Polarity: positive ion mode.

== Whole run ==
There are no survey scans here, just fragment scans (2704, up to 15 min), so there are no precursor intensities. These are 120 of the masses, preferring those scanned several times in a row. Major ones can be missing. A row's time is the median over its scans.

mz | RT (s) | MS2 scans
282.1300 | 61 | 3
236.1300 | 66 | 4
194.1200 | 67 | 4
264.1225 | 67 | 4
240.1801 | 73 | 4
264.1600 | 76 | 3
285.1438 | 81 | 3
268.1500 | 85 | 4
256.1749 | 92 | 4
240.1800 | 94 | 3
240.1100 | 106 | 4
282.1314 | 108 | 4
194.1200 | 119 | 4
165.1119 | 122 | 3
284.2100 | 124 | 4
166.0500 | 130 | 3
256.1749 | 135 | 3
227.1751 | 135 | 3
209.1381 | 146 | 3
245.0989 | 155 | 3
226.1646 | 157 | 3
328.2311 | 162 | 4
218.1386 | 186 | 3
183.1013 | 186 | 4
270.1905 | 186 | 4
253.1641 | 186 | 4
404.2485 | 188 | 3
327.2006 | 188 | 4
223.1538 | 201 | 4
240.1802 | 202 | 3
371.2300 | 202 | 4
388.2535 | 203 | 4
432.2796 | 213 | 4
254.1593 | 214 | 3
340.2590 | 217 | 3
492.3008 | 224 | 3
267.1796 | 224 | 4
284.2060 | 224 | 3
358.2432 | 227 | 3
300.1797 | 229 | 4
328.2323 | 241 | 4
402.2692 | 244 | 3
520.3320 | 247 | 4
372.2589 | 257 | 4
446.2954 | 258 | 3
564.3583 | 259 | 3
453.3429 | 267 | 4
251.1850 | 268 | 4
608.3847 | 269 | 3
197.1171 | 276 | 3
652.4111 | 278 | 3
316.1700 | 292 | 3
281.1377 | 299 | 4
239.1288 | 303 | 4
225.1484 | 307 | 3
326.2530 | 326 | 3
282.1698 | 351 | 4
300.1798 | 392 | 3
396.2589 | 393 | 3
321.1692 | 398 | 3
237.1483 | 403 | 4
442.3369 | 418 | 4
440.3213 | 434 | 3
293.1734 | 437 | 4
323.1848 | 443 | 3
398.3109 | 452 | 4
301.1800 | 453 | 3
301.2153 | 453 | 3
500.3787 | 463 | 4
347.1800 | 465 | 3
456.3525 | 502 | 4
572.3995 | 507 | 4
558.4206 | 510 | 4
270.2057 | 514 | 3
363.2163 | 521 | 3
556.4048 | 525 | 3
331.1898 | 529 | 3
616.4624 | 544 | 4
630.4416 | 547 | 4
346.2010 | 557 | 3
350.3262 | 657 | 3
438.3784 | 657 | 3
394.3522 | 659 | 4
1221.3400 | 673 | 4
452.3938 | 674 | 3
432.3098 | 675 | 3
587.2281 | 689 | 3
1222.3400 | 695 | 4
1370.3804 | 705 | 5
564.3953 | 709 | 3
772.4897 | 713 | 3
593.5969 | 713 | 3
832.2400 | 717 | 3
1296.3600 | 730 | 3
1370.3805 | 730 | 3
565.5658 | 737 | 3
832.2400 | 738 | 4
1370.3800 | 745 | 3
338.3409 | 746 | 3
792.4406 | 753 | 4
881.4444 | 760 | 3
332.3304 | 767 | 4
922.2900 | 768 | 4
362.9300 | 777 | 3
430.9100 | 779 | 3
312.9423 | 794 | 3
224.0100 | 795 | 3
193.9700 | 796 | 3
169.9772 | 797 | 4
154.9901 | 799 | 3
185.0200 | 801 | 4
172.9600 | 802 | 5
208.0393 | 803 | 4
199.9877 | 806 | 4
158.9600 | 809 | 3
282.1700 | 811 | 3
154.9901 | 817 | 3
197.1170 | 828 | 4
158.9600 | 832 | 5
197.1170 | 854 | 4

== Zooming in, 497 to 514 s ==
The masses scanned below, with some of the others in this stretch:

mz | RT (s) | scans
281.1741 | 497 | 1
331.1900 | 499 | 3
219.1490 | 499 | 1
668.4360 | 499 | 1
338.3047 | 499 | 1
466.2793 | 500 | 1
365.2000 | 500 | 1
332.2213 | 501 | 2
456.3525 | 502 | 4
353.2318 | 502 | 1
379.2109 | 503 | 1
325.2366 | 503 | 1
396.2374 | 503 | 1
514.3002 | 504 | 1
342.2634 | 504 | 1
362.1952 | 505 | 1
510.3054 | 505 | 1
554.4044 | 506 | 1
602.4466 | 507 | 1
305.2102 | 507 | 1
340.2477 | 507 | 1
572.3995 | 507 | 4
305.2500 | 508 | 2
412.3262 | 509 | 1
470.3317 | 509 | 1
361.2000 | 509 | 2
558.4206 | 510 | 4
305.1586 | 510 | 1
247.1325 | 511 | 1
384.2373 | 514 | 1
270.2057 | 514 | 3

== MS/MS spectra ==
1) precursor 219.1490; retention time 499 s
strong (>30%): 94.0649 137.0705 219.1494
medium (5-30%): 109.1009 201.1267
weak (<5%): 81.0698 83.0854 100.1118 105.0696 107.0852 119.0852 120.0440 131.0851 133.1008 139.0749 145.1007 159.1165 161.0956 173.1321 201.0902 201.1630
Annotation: Likely 1-cyclohexyl-3-phenylurea, O=C(Nc1ccccc1)NC1CCCCC1 (C13H18N2O, [M+H]+). (p = 0.77). Likely class: Benzene and substituted derivatives.
Structure candidates for C13H18N2O [M+H]+, most likely first:
1-cyclohexyl-3-phenylurea, O=C(Nc1ccccc1)NC1CCCCC1: 0.77
none of these: 0.23

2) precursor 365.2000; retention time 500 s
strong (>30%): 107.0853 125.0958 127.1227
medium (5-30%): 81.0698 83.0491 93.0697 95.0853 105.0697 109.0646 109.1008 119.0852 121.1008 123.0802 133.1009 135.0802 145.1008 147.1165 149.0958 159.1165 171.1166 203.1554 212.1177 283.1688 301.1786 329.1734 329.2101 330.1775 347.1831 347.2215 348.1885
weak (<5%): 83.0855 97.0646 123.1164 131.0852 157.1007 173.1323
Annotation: Likely calcium adduct ion: CaC16H36NO3Cl+. This scan alone may not settle the call. (p = 0.52)

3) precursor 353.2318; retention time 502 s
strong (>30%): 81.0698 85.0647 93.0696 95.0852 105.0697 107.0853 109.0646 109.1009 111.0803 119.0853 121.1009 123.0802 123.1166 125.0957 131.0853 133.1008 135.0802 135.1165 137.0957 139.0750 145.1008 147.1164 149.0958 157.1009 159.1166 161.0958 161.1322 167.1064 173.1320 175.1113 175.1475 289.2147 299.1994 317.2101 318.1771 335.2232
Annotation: The ion is C20H33O5+. This scan alone may not settle the call. (p = 0.98)

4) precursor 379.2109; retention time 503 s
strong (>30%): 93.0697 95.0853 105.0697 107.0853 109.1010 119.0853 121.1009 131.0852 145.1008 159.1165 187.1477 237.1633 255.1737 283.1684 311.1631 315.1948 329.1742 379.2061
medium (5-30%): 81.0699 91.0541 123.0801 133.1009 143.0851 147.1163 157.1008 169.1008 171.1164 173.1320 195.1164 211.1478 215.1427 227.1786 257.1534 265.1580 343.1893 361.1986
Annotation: The ion is C21H31O6+. (p = 1.00)

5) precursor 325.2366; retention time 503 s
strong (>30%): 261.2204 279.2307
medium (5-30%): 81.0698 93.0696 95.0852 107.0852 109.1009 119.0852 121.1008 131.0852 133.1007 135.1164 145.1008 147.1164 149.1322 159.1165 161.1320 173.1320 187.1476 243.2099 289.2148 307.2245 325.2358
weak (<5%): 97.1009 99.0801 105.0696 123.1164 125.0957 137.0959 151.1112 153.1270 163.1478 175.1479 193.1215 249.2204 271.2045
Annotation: Likely formula C19H32O4 ([M+H]+, ion C19H33O4+). (p = 0.76)

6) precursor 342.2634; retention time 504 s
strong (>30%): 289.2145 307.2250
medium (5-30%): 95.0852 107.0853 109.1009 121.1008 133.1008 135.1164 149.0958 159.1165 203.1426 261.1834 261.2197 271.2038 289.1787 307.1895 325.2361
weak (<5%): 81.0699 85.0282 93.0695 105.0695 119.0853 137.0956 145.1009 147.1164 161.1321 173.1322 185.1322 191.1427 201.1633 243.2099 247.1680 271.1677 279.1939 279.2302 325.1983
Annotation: Elutes with scan 5, and the two masses fit one molecule, C19H32O4, as [M+H]+ there and [M+NH4]+ here. The ion is then C19H36NO4+.

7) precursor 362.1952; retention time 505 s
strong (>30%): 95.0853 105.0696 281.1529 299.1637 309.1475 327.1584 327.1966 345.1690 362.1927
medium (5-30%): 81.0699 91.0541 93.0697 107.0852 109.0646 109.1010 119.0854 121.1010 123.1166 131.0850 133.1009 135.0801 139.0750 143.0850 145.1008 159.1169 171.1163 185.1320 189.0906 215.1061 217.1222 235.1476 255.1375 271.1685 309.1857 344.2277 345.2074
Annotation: Likely formula C20H24O5 ([M+NH4]+, ion C20H28NO5+). (p = 0.92)

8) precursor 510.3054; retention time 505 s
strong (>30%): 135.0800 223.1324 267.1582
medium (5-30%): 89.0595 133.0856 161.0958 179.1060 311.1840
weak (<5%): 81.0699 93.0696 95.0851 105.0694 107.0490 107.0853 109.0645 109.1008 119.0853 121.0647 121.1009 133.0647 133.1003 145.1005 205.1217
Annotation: Likely formula C27H40O8 ([M+NH4]+, ion C27H44NO8+). (p = 0.97). Likely class: Benzene and substituted derivatives.
Structure candidates for C27H40O8 [M+NH4]+, most likely first:
CC(C)(c1ccc(OCCOCCOCCO)cc1)c1ccc(OCCOCCOCCO)cc1: 0.25
CC(C)(c1ccc(OCCOCCO)cc1)c1ccc(OCCOCCOCCOCCO)cc1 (in silico): 0.08
CCC(c1ccc(OCCOCCOCCO)cc1)c1ccc(OCCOCCOCCO)cc1: 0.04
none of these: 0.63

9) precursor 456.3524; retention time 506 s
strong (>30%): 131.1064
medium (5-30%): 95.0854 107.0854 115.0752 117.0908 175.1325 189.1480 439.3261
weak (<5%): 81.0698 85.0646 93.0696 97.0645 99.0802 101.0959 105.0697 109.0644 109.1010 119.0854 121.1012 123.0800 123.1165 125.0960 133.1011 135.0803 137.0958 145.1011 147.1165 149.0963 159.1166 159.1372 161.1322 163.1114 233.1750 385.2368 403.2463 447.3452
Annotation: Likely formula C22H46O8 ([M+NH4]+, ion C22H50NO8+). (p = 0.98). Likely class: Organooxygen compounds.
Structure candidates for C22H46O8 [M+NH4]+, most likely first:
COCC(C)OCC(C)OCC(C)OCC(C)OCC(C)OCC(C)OCC(C)O: 0.13
COC(C)COC(C)COC(C)COC(C)COC(C)COC(C)COC(C)CO: 0.07
none of these: 0.80

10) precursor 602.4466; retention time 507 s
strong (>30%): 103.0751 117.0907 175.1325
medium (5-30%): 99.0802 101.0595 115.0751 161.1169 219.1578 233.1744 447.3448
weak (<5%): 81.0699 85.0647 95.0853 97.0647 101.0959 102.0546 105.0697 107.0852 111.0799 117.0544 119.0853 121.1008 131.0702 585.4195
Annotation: Likely formula C29H60O11 ([M+NH4]+, ion C29H64NO11+). (p = 0.97)

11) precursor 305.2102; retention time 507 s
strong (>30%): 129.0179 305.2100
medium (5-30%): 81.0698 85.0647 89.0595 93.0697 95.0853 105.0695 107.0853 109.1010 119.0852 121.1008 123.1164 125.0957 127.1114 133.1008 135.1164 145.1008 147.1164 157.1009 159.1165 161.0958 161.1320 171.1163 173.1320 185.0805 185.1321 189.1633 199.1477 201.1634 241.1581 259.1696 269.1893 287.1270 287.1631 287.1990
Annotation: Likely formula C19H28O3 ([M+H]+, ion C19H29O3+). (p = 0.74)

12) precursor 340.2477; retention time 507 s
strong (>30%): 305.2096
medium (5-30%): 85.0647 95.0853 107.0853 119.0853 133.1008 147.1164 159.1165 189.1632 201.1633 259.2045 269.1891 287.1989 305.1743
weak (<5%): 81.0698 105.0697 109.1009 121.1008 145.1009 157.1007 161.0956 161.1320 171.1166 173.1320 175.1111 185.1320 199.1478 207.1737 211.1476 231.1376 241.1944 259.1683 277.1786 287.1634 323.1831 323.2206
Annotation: Likely formula C19H30O4 ([M+NH4]+, ion C19H34NO4+). (p = 0.99).
Structure candidates for C19H30O4 [M+NH4]+, most likely first:
CC1(CCC(=O)O)C(=O)CCC2C1CCC1(C)C2CCC1(C)O: 0.18
CC12COC(=O)CC1CCC1C2CCC2(C)C1CC(O)C2(C)O: 0.04
none of these: 0.78

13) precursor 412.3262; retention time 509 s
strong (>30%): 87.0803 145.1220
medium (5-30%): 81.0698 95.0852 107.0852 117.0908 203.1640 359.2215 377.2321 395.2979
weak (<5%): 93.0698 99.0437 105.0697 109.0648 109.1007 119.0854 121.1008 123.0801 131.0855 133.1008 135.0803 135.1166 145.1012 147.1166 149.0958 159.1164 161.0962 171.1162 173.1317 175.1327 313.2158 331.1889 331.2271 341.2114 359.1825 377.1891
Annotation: Tentatively CCOCC(C)OCC(C)OCC(C)OCC(C)OCC(C)OCC(C)O or a related isomer (C20H42O7, [M+NH4]+). (p = 0.50). Likely class: Organooxygen compounds.
Structure candidates for C20H42O7 [M+NH4]+, most likely first:
CCOCC(C)OCC(C)OCC(C)OCC(C)OCC(C)OCC(C)O: 0.37
CCOC(C)COC(C)COC(C)COC(C)COC(C)COC(C)CO: 0.06
none of these: 0.57

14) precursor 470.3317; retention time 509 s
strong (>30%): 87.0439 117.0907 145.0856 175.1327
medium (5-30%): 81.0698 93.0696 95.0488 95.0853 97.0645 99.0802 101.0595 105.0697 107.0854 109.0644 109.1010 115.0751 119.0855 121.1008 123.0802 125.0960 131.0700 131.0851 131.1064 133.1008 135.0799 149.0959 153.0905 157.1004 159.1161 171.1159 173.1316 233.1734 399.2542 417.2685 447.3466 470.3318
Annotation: Likely formula C22H44O9 ([M+NH4]+, ion C22H48NO9+). (p = 0.89) Likely class: Organooxygen compounds.

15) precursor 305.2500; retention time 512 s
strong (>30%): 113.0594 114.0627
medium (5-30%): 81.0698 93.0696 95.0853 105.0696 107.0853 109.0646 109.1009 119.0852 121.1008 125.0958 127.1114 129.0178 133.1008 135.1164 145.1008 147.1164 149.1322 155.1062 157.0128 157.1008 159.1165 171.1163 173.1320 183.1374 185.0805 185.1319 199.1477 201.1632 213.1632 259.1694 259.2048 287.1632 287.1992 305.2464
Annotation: Ion formula probably C20H33O2+. (p = 0.80)

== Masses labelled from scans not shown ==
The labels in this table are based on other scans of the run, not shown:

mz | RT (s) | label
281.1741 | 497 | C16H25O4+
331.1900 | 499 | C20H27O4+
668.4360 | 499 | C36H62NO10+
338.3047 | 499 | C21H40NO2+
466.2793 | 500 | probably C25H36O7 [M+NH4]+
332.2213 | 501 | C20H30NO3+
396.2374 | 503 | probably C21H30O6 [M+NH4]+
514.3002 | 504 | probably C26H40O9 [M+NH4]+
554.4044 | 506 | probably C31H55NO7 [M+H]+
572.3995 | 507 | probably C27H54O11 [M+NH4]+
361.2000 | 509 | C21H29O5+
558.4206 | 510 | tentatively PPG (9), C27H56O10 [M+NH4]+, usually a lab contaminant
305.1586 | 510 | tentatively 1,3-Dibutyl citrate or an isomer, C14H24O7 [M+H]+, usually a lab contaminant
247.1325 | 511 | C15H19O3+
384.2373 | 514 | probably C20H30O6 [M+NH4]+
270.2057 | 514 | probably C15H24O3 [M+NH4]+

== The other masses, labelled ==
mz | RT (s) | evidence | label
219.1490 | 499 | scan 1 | likely 1-cyclohexyl-3-phenylurea, C13H18N2O [M+H]+
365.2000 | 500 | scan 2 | probably a calcium adduct ion
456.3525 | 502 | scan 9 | probably C22H46O8 [M+NH4]+
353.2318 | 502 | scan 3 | probably C20H33O5+
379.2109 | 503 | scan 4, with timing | probably [M+H]+ of the molecule that gives 396.2374 (C21H30O6)
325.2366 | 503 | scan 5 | probably C19H32O4 [M+H]+
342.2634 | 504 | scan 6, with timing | probably [M+NH4]+ of the molecule that gives 325.2366 (C19H32O4)
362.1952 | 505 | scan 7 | probably C20H24O5 [M+NH4]+
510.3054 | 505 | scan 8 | probably C27H40O8 [M+NH4]+
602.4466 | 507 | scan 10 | probably C29H60O11 [M+NH4]+
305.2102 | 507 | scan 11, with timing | probably [M+H-H2O]+ of the molecule that gives 340.2477 (C19H30O4)
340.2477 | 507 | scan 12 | probably C19H30O4 [M+NH4]+
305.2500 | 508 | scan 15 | tentatively C20H33O2+
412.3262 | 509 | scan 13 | tentatively CCOCC(C)OCC(C)OCC(C)OCC(C)OCC(C)OCC(C)O or an isomer, C20H42O7 [M+NH4]+, usually a lab contaminant
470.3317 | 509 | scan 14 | probably C22H44O9 [M+NH4]+

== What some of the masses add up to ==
- At 503 s, 2 masses probably come from one molecule, C19H32O4: 325.2366 [M+H]+ and 342.2634 [M+NH4]+.
- At 503 s, 2 masses probably come from one molecule, C21H30O6: 396.2374 [M+NH4]+ and 379.2109 [M+H]+.
- At 507 s, 2 masses probably come from one molecule, C19H30O4: 340.2477 [M+NH4]+ and 305.2102 [M+H-H2O]+.